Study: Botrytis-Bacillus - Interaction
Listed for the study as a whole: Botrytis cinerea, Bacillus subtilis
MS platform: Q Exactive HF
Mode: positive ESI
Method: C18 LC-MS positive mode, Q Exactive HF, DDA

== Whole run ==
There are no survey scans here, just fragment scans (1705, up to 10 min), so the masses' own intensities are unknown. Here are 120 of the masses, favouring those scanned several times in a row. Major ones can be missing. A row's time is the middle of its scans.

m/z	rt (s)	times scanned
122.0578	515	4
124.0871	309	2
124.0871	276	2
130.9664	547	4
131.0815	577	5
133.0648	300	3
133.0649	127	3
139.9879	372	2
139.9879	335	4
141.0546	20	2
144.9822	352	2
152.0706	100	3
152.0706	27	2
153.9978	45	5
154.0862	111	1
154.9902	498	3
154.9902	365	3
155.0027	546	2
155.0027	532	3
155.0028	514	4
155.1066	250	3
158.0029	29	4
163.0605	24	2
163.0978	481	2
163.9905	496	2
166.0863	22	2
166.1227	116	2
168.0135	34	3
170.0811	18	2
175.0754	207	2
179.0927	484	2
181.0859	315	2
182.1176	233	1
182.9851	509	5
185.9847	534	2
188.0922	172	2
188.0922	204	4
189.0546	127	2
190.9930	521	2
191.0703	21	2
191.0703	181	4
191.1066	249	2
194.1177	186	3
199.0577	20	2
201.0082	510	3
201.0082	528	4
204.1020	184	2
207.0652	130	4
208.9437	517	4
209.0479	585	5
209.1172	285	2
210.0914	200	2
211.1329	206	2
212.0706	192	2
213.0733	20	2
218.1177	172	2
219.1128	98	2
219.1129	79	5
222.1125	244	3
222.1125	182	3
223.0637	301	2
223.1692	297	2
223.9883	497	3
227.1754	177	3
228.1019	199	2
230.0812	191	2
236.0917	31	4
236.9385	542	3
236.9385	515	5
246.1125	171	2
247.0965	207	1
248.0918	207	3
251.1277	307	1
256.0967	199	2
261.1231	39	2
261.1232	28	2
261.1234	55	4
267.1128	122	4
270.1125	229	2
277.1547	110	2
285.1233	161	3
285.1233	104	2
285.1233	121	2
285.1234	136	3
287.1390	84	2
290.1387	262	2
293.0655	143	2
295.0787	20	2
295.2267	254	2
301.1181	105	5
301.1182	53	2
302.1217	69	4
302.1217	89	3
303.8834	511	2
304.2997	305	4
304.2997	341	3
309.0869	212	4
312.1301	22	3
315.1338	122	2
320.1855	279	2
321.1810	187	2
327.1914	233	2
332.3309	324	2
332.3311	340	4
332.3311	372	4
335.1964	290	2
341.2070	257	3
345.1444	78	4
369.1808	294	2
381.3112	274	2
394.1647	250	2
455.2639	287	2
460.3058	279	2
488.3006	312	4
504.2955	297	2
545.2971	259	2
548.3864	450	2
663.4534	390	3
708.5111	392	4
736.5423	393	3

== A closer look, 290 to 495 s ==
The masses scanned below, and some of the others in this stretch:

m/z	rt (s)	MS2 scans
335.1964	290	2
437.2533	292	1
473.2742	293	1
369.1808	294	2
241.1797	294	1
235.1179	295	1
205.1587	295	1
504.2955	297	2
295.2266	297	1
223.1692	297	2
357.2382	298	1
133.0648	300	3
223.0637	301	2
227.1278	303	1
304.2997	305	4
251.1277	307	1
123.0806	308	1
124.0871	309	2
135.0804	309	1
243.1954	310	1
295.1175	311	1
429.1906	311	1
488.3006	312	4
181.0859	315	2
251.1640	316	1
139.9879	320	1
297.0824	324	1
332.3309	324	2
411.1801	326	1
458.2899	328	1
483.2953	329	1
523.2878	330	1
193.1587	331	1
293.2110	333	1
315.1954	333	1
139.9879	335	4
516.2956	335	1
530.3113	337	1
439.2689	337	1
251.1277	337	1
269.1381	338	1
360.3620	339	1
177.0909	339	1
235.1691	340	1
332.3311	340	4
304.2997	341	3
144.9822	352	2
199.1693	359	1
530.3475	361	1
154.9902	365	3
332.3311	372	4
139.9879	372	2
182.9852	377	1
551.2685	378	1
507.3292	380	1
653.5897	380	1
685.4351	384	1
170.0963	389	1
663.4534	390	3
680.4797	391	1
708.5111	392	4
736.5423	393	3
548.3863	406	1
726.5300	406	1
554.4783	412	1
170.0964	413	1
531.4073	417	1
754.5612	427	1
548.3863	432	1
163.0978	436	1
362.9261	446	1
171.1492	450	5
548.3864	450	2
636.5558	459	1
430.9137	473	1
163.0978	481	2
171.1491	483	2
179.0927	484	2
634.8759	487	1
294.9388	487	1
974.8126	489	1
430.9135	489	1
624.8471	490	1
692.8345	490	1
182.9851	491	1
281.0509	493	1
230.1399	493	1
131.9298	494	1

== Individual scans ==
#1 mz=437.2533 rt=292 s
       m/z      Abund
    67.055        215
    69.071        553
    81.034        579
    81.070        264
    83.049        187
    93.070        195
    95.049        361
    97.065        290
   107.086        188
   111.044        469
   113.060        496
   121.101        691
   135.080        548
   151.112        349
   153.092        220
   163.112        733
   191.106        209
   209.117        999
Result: Ion formula C24H37O7+; adduct and structure open. Estimated probability 0.91.
Annotated peaks:
  209.117 C12H17O3+
  163.112 C11H15O+
  153.092 C9H13O2+
  151.112 C10H15O+
  135.080 C9H11O+
  121.101 C9H13+
  113.060 C6H9O2+
  111.044 C6H7O2+
  107.086 C8H11+
  97.065 C6H9O+
  95.049 C6H7O+
  93.070 C7H9+
  83.049 C5H7O+
  81.070 C6H9+
  81.034 C5H5O+
  69.071 C5H9+
  67.055 C5H7+

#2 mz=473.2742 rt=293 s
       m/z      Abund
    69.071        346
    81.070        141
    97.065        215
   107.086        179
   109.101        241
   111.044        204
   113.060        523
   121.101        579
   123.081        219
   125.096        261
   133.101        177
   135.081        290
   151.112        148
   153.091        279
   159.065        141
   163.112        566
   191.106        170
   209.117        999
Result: Ion formula C24H41O9+; adduct and structure open. Estimated probability 0.92.
Annotated peaks:
  209.117 C12H17O3+
  191.106 C12H15O2+
  163.112 C11H15O+
  159.065 C7H11O4+
  153.091 C9H13O2+
  151.112 C10H15O+
  135.081 C9H11O+
  133.101 C10H13+
  125.096 C8H13O+
  123.081 C8H11O+
  121.101 C9H13+
  113.060 C6H9O2+
  111.044 C6H7O2+
  109.101 C8H13+
  107.086 C8H11+
  97.065 C6H9O+
  81.070 C6H9+
  69.071 C5H9+

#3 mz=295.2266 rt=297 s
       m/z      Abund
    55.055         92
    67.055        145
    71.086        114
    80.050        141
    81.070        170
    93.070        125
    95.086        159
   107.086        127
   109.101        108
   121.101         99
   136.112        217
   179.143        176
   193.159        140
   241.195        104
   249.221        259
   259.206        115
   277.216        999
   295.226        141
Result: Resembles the [M+H-2H2O]+ spectrum of FA 18:2;O3 (m/z 293.2111); the precursor differs by +H2. That gives C18H31O3+. The scaffold is a hypothesis.
Annotated peaks:
  295.226 precursor
  277.216 C18H29O2+ (loss of H2O)
  259.206 C18H27O+ (loss of 2 H2O)
  249.221 C17H29O+ (loss of CH2O2)
  241.195 C18H25+ (loss of 3 H2O)
  121.101 C9H13+
  109.101 C8H13+
  107.086 C8H11+
  95.086 C7H11+
  93.070 C7H9+
  81.070 C6H9+
  71.086 C5H11+
  67.055 C5H7+
  55.055 C4H7+

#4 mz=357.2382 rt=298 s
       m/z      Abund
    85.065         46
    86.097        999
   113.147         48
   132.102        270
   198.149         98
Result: Ion C18H33N2O5+, likely [M+H]+ of C18H32N2O5; structure open. Estimated probability 0.99. Likely class: Carboxylic acids and derivatives.
Annotated peaks:
  198.149 C11H20NO2+
  132.102 C6H14NO2+
  86.097 C5H12N+
  85.065 C5H9O+

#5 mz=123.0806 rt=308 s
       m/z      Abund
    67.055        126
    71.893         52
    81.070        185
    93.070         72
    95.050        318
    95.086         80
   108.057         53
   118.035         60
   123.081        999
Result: Ion formula C8H11O+; adduct and structure open. Estimated probability 1.00.
Annotated peaks:
  123.081 precursor
  108.057 C7H8O+•
  95.086 C7H11+ (loss of CO)
  95.050 C6H7O+ (loss of C2H4)
  93.070 C7H9+ (loss of CH2O)
  81.070 C6H9+ (loss of C2H2O)
  67.055 C5H7+ (loss of C3H4O)

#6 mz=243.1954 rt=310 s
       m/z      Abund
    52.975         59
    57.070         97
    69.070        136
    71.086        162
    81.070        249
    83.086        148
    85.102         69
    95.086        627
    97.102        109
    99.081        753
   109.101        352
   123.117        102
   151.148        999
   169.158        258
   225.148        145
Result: Ion formula C14H27O3+; adduct and structure open. Estimated probability 0.99.
Annotated peaks:
  169.158 C11H21O+ (loss of C3H6O2)
  151.148 C11H19+ (loss of C3H8O3)
  123.117 C9H15+
  109.101 C8H13+
  99.081 C6H11O+
  97.102 C7H13+
  95.086 C7H11+
  85.102 C6H13+
  83.086 C6H11+
  81.070 C6H9+
  71.086 C5H11+
  69.070 C5H9+
  57.070 C4H9+

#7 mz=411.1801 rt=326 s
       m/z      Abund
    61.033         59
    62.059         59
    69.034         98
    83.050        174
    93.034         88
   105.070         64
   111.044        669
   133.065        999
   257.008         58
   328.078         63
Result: Best ion formula, uncertain: C24H27O6+. Estimated probability 0.76.
Annotated peaks:
  133.065 C9H9O+
  111.044 C6H7O2+
  105.070 C8H9+
  93.034 C6H5O+
  83.050 C5H7O+
  69.034 C4H5O+

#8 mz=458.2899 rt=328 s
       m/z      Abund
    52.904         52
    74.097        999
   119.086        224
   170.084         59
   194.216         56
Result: Ion formula C27H40NO5+; adduct and structure open. Estimated probability 0.94.
Annotated peaks:
  119.086 C9H11+
  74.097 C4H12N+

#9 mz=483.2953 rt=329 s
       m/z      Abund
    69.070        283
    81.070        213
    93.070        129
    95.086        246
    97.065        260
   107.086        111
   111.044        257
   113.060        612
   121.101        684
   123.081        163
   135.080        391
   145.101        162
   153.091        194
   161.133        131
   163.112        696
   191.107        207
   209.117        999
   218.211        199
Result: Ion formula C26H43O8+; adduct and structure open. Estimated probability 0.99.
Annotated peaks:
  209.117 C12H17O3+
  191.107 C12H15O2+
  163.112 C11H15O+
  161.133 C12H17+
  153.091 C9H13O2+
  145.101 C11H13+
  135.080 C9H11O+
  123.081 C8H11O+
  121.101 C9H13+
  113.060 C6H9O2+
  111.044 C6H7O2+
  107.086 C8H11+
  97.065 C6H9O+
  95.086 C7H11+
  93.070 C7H9+
  81.070 C6H9+
  69.070 C5H9+

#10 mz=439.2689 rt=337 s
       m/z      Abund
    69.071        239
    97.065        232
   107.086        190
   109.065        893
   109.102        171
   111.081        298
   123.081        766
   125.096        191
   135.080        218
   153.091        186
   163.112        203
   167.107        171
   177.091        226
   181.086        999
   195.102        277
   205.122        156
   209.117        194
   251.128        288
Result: Ion formula C24H39O7+; adduct and structure open. Estimated probability 1.00.
Annotated peaks:
  251.128 C14H19O4+
  209.117 C12H17O3+
  205.122 C13H17O2+
  195.102 C11H15O3+
  181.086 C10H13O3+
  177.091 C11H13O2+
  167.107 C10H15O2+
  163.112 C11H15O+
  153.091 C9H13O2+
  135.080 C9H11O+
  125.096 C8H13O+
  123.081 C8H11O+
  111.081 C7H11O+
  109.102 C8H13+
  109.065 C7H9O+
  107.086 C8H11+
  97.065 C6H9O+
  69.071 C5H9+

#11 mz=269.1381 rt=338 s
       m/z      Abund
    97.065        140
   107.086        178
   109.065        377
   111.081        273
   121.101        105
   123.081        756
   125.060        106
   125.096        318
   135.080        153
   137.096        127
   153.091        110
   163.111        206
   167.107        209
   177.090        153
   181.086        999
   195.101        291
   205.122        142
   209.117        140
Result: Ion formula C14H21O5+; adduct and structure open. Estimated probability 0.99.
Annotated peaks:
  209.117 C12H17O3+ (loss of C2H4O2)
  205.122 C13H17O2+ (loss of CH2O2 + H2O)
  195.101 C11H15O3+ (loss of C3H6O2)
  181.086 C10H13O3+ (loss of C4H8O2)
  167.107 C10H15O2+
  163.111 C11H15O+
  153.091 C9H13O2+
  137.096 C9H13O+
  135.080 C9H11O+
  125.096 C8H13O+
  125.060 C7H9O2+
  123.081 C8H11O+
  121.101 C9H13+
  111.081 C7H11O+
  109.065 C7H9O+
  107.086 C8H11+
  97.065 C6H9O+

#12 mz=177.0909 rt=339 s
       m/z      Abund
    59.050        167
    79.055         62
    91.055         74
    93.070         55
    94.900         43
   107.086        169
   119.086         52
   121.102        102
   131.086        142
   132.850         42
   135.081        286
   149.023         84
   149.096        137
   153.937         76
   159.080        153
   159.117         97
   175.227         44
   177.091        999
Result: Ion formula C11H13O2+; adduct and structure open. Estimated probability 1.00.
Annotated peaks:
  177.091 precursor
  159.080 C11H11O+ (loss of H2O)
  149.096 C10H13O+ (loss of CO)
  135.081 C9H11O+ (loss of C2H2O)
  131.086 C10H11+ (loss of CH2O2)
  121.102 C9H13+ (loss of C2O2)
  119.086 C9H11+ (loss of C2H2O2)
  107.086 C8H11+ (loss of C3H2O2)
  93.070 C7H9+ (loss of C4H4O2)
  91.055 C7H7+ (loss of C4H6O2)
  79.055 C6H7+ (loss of C5H6O2)
  59.050 C3H7O+

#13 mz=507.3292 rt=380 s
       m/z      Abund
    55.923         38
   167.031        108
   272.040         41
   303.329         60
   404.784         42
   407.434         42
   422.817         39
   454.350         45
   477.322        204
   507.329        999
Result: Best ion formula, uncertain: C27H48NaO7+. A better scan would help confirm this.

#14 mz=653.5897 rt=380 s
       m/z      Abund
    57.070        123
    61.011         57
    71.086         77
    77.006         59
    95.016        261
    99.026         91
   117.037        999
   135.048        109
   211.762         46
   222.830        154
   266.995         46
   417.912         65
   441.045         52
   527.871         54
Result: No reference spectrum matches. Candidate ion formulas, none certain: C41H81O3S+ 0.21. Fragments with one fitting formula: 71.086 C5H11+.

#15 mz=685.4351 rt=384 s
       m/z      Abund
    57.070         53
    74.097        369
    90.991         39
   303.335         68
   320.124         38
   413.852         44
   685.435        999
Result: Ion formula C42H63NaO4P+; adduct and structure open. Another ion of the same compound would help confirm this.

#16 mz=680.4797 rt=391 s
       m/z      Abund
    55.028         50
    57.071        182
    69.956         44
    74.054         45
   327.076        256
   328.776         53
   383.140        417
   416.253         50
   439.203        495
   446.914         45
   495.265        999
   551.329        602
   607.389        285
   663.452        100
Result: Ion formula C42H67NO4P+; adduct and structure open.

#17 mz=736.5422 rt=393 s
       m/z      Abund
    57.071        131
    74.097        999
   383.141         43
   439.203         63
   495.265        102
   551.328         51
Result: Best ion formula, uncertain: C51H71NNaO+. A better scan would help confirm this. Estimated probability 0.86.
Annotated peaks:
  439.203 C31H28NaO+
  383.141 C27H20NaO+
  74.097 C4H12N+
  57.071 C4H9+

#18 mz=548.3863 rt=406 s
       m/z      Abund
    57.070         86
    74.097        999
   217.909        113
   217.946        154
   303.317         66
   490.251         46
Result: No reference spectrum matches. No formula scored well. Fragments with one fitting formula: 74.097 C4H12N+, 57.070 C4H9+.

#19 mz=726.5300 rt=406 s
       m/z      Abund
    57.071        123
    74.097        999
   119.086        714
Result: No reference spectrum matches. Candidate ion formulas, none certain: C44H72NO7+ 0.76. Top candidate: [M+H]+ of C44H71NO7. Assuming C44H72NO7+: fragments: 119.086 C9H11+, 74.097 C4H12N+, 57.071 C4H9+.

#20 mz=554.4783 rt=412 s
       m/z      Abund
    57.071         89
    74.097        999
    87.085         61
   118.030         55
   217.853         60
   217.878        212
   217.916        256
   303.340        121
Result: Best ion formula, uncertain: C33H64NO5+. A better scan would help confirm this. Estimated probability 0.69.
Annotated peaks:
  74.097 C4H12N+
  57.071 C4H9+

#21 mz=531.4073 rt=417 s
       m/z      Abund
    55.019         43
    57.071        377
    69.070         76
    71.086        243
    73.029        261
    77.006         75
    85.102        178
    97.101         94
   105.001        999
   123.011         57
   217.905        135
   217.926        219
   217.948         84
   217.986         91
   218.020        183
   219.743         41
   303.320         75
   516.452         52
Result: [M+H]+ of C30H58O5S; probably CCCCCCCCCCCCOC(=O)CCSCCC(=O)OCCCCCCC(O)CCCCC or a near isomer. Estimated probability 0.83. Likely class: Carboxylic acids and derivatives.
Annotated peaks:
  123.011 C3H7O3S+
  105.001 C3H5O2S+
  97.101 C7H13+
  85.102 C6H13+
  77.006 C2H5OS+
  73.029 C3H5O2+
  71.086 C5H11+
  69.070 C5H9+
  57.071 C4H9+
  55.019 C3H3O+

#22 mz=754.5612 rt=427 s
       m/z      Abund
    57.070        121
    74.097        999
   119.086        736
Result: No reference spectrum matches. Candidate ion formulas, none certain: C46H76NO7+ 0.65. Top candidate: [M+H]+ of C46H75NO7. Assuming C46H76NO7+: fragment formulas: 119.086 C9H11+, 74.097 C4H12N+, 57.070 C4H9+.

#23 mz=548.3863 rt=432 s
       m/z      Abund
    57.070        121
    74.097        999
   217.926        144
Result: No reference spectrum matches. Candidate ion formulas, none certain: C32H55NO4P+ 0.10. Fragments with one fitting formula: 74.097 C4H12N+.

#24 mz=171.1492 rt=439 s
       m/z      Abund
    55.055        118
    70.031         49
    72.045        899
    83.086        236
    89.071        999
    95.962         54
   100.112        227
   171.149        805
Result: Ion C9H19N2O+, likely [M+H]+ of C9H18N2O; structure open. Estimated probability 0.89.
Annotated peaks:
  171.149 precursor
  100.112 C6H14N+ (loss of C3H5NO)
  89.071 C3H9N2O+ (loss of C6H10)
  83.086 C6H11+ (loss of C3H8N2O)
  72.045 C3H6NO+ (loss of C6H13N)
  55.055 C4H7+
Candidates for C9H18N2O [M+H]+, with the chance of each:
  3-Cyclohexyl-1,1-dimethylurea, CN(C)C(=O)NC1CCCCC1: 0.28
  not listed: 0.72

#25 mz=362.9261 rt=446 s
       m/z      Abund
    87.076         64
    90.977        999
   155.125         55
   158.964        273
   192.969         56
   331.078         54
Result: Likely salt cluster ion. Estimated probability 0.65.

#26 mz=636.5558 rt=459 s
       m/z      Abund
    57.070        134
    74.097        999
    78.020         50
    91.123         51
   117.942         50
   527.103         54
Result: Best ion formula, uncertain: C39H74NO5+. Estimated probability 0.74.
Annotated peaks:
  57.070 C4H9+

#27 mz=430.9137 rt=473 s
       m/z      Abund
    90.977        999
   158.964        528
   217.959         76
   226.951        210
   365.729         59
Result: Likely salt cluster ion. Estimated probability 0.84.

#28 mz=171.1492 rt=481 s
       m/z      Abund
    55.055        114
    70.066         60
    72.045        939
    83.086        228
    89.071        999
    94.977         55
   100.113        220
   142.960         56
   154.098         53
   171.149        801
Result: Ion C9H19N2O+, likely [M+H]+ of C9H18N2O; structure open. Estimated probability 0.89.
Annotated peaks:
  171.149 precursor
  100.113 C6H14N+ (loss of C3H5NO)
  89.071 C3H9N2O+ (loss of C6H10)
  83.086 C6H11+ (loss of C3H8N2O)
  72.045 C3H6NO+ (loss of C6H13N)
  70.066 C4H8N+
  55.055 C4H7+
Candidates for C9H18N2O [M+H]+, with the chance of each:
  3-Cyclohexyl-1,1-dimethylurea, CN(C)C(=O)NC1CCCCC1: 0.28
  not listed: 0.72

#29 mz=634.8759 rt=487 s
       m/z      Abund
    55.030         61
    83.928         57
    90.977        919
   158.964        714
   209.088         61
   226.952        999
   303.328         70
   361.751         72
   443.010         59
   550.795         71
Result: Likely salt cluster ion. Estimated probability 0.80.

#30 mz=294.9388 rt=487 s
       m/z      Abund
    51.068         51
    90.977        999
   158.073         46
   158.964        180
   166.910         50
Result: Likely salt cluster ion. Estimated probability 0.65.

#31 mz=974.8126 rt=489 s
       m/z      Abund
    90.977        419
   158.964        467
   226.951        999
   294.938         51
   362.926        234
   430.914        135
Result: Likely salt cluster ion. Estimated probability 0.88.

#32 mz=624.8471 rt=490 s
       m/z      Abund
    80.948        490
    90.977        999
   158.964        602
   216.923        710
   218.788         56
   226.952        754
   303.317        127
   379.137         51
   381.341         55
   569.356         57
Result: Likely inorganic or metal-containing ion. Estimated probability 0.80.

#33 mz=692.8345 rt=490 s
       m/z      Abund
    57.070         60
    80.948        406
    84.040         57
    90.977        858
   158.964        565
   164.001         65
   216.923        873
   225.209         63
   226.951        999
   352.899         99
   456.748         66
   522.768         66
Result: Likely inorganic or metal-containing ion. Estimated probability 0.80.

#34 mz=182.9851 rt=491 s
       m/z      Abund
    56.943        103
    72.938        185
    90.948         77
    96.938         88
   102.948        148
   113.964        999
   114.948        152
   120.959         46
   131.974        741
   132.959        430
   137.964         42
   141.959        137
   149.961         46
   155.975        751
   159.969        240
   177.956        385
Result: Likely inorganic or metal-containing ion. Estimated probability 0.80.

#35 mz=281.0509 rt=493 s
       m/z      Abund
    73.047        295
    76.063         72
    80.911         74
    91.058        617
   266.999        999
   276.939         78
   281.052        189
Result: Likely siloxane background ion. Estimated probability 0.95.

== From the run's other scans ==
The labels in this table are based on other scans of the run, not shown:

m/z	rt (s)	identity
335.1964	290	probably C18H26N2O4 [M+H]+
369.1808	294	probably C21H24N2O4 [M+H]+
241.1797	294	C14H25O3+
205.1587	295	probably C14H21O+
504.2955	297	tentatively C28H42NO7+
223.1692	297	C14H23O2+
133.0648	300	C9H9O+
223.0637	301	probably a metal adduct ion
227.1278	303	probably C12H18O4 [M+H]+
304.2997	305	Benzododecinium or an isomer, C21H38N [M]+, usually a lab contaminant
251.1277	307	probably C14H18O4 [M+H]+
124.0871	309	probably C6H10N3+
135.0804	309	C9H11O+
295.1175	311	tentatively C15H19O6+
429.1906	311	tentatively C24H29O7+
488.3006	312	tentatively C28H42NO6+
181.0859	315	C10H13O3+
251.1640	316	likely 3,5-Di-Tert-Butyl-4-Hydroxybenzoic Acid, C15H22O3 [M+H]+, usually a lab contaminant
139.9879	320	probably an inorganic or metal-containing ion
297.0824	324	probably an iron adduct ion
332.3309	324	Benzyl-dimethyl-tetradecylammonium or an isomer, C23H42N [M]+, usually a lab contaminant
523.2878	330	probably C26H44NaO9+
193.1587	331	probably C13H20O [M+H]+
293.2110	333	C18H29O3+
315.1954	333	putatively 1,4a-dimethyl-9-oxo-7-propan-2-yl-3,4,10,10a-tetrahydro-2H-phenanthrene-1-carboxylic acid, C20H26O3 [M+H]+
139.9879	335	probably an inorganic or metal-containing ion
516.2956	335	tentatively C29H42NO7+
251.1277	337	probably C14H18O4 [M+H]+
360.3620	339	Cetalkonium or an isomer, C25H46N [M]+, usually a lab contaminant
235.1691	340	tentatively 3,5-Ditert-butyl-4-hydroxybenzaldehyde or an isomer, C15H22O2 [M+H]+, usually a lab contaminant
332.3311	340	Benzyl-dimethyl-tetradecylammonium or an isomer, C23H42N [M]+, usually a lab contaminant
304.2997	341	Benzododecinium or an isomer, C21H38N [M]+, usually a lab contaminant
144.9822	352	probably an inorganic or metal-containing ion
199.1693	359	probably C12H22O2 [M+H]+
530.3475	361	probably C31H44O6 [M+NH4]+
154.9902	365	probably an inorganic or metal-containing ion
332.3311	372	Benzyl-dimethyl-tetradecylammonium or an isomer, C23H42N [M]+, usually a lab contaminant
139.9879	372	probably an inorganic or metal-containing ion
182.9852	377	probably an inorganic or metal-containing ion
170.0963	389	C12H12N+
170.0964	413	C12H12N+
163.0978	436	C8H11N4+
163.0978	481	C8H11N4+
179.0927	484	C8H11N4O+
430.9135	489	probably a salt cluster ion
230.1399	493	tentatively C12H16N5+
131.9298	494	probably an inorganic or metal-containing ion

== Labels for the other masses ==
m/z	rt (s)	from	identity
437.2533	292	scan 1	C24H37O7+
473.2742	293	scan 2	C24H41O9+
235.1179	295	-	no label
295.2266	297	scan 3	C18H31O3+
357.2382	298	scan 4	probably C18H32N2O5 [M+H]+
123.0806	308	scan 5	C8H11O+
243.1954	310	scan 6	C14H27O3+
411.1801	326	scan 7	tentatively C24H27O6+
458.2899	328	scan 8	C27H40NO5+
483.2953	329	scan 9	C26H43O8+
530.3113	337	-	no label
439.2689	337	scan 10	C24H39O7+
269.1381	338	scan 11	C14H21O5+
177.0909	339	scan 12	C11H13O2+
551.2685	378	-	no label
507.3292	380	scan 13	tentatively C27H48NaO7+
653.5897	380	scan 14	no label
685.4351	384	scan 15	probably C42H63NaO4P+
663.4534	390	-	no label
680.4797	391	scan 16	probably C42H67NO4P+
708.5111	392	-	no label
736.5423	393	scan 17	tentatively C51H71NNaO+
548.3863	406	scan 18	no label
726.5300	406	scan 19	no label
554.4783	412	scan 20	tentatively C33H64NO5+
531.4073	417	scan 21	likely CCCCCCCCCCCCOC(=O)CCSCCC(=O)OCCCCCCC(O)CCCCC or an isomer, C30H58O5S [M+H]+, usually a lab contaminant
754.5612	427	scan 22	no label
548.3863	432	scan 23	no label
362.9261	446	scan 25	probably a salt cluster ion
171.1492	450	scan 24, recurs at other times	probably C9H18N2O [M+H]+ (perhaps background, or a peak's tail)
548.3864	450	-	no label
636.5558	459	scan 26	tentatively C39H74NO5+
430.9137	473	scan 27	probably a salt cluster ion
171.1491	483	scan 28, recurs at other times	probably C9H18N2O [M+H]+ (perhaps background, or a peak's tail)
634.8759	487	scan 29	probably a salt cluster ion
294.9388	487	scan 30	probably a salt cluster ion
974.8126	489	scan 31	probably a salt cluster ion
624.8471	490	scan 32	probably an inorganic or metal-containing ion
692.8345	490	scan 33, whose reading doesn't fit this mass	no label
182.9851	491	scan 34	probably an inorganic or metal-containing ion
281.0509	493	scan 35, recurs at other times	probably a siloxane background ion (perhaps background, or a peak's tail)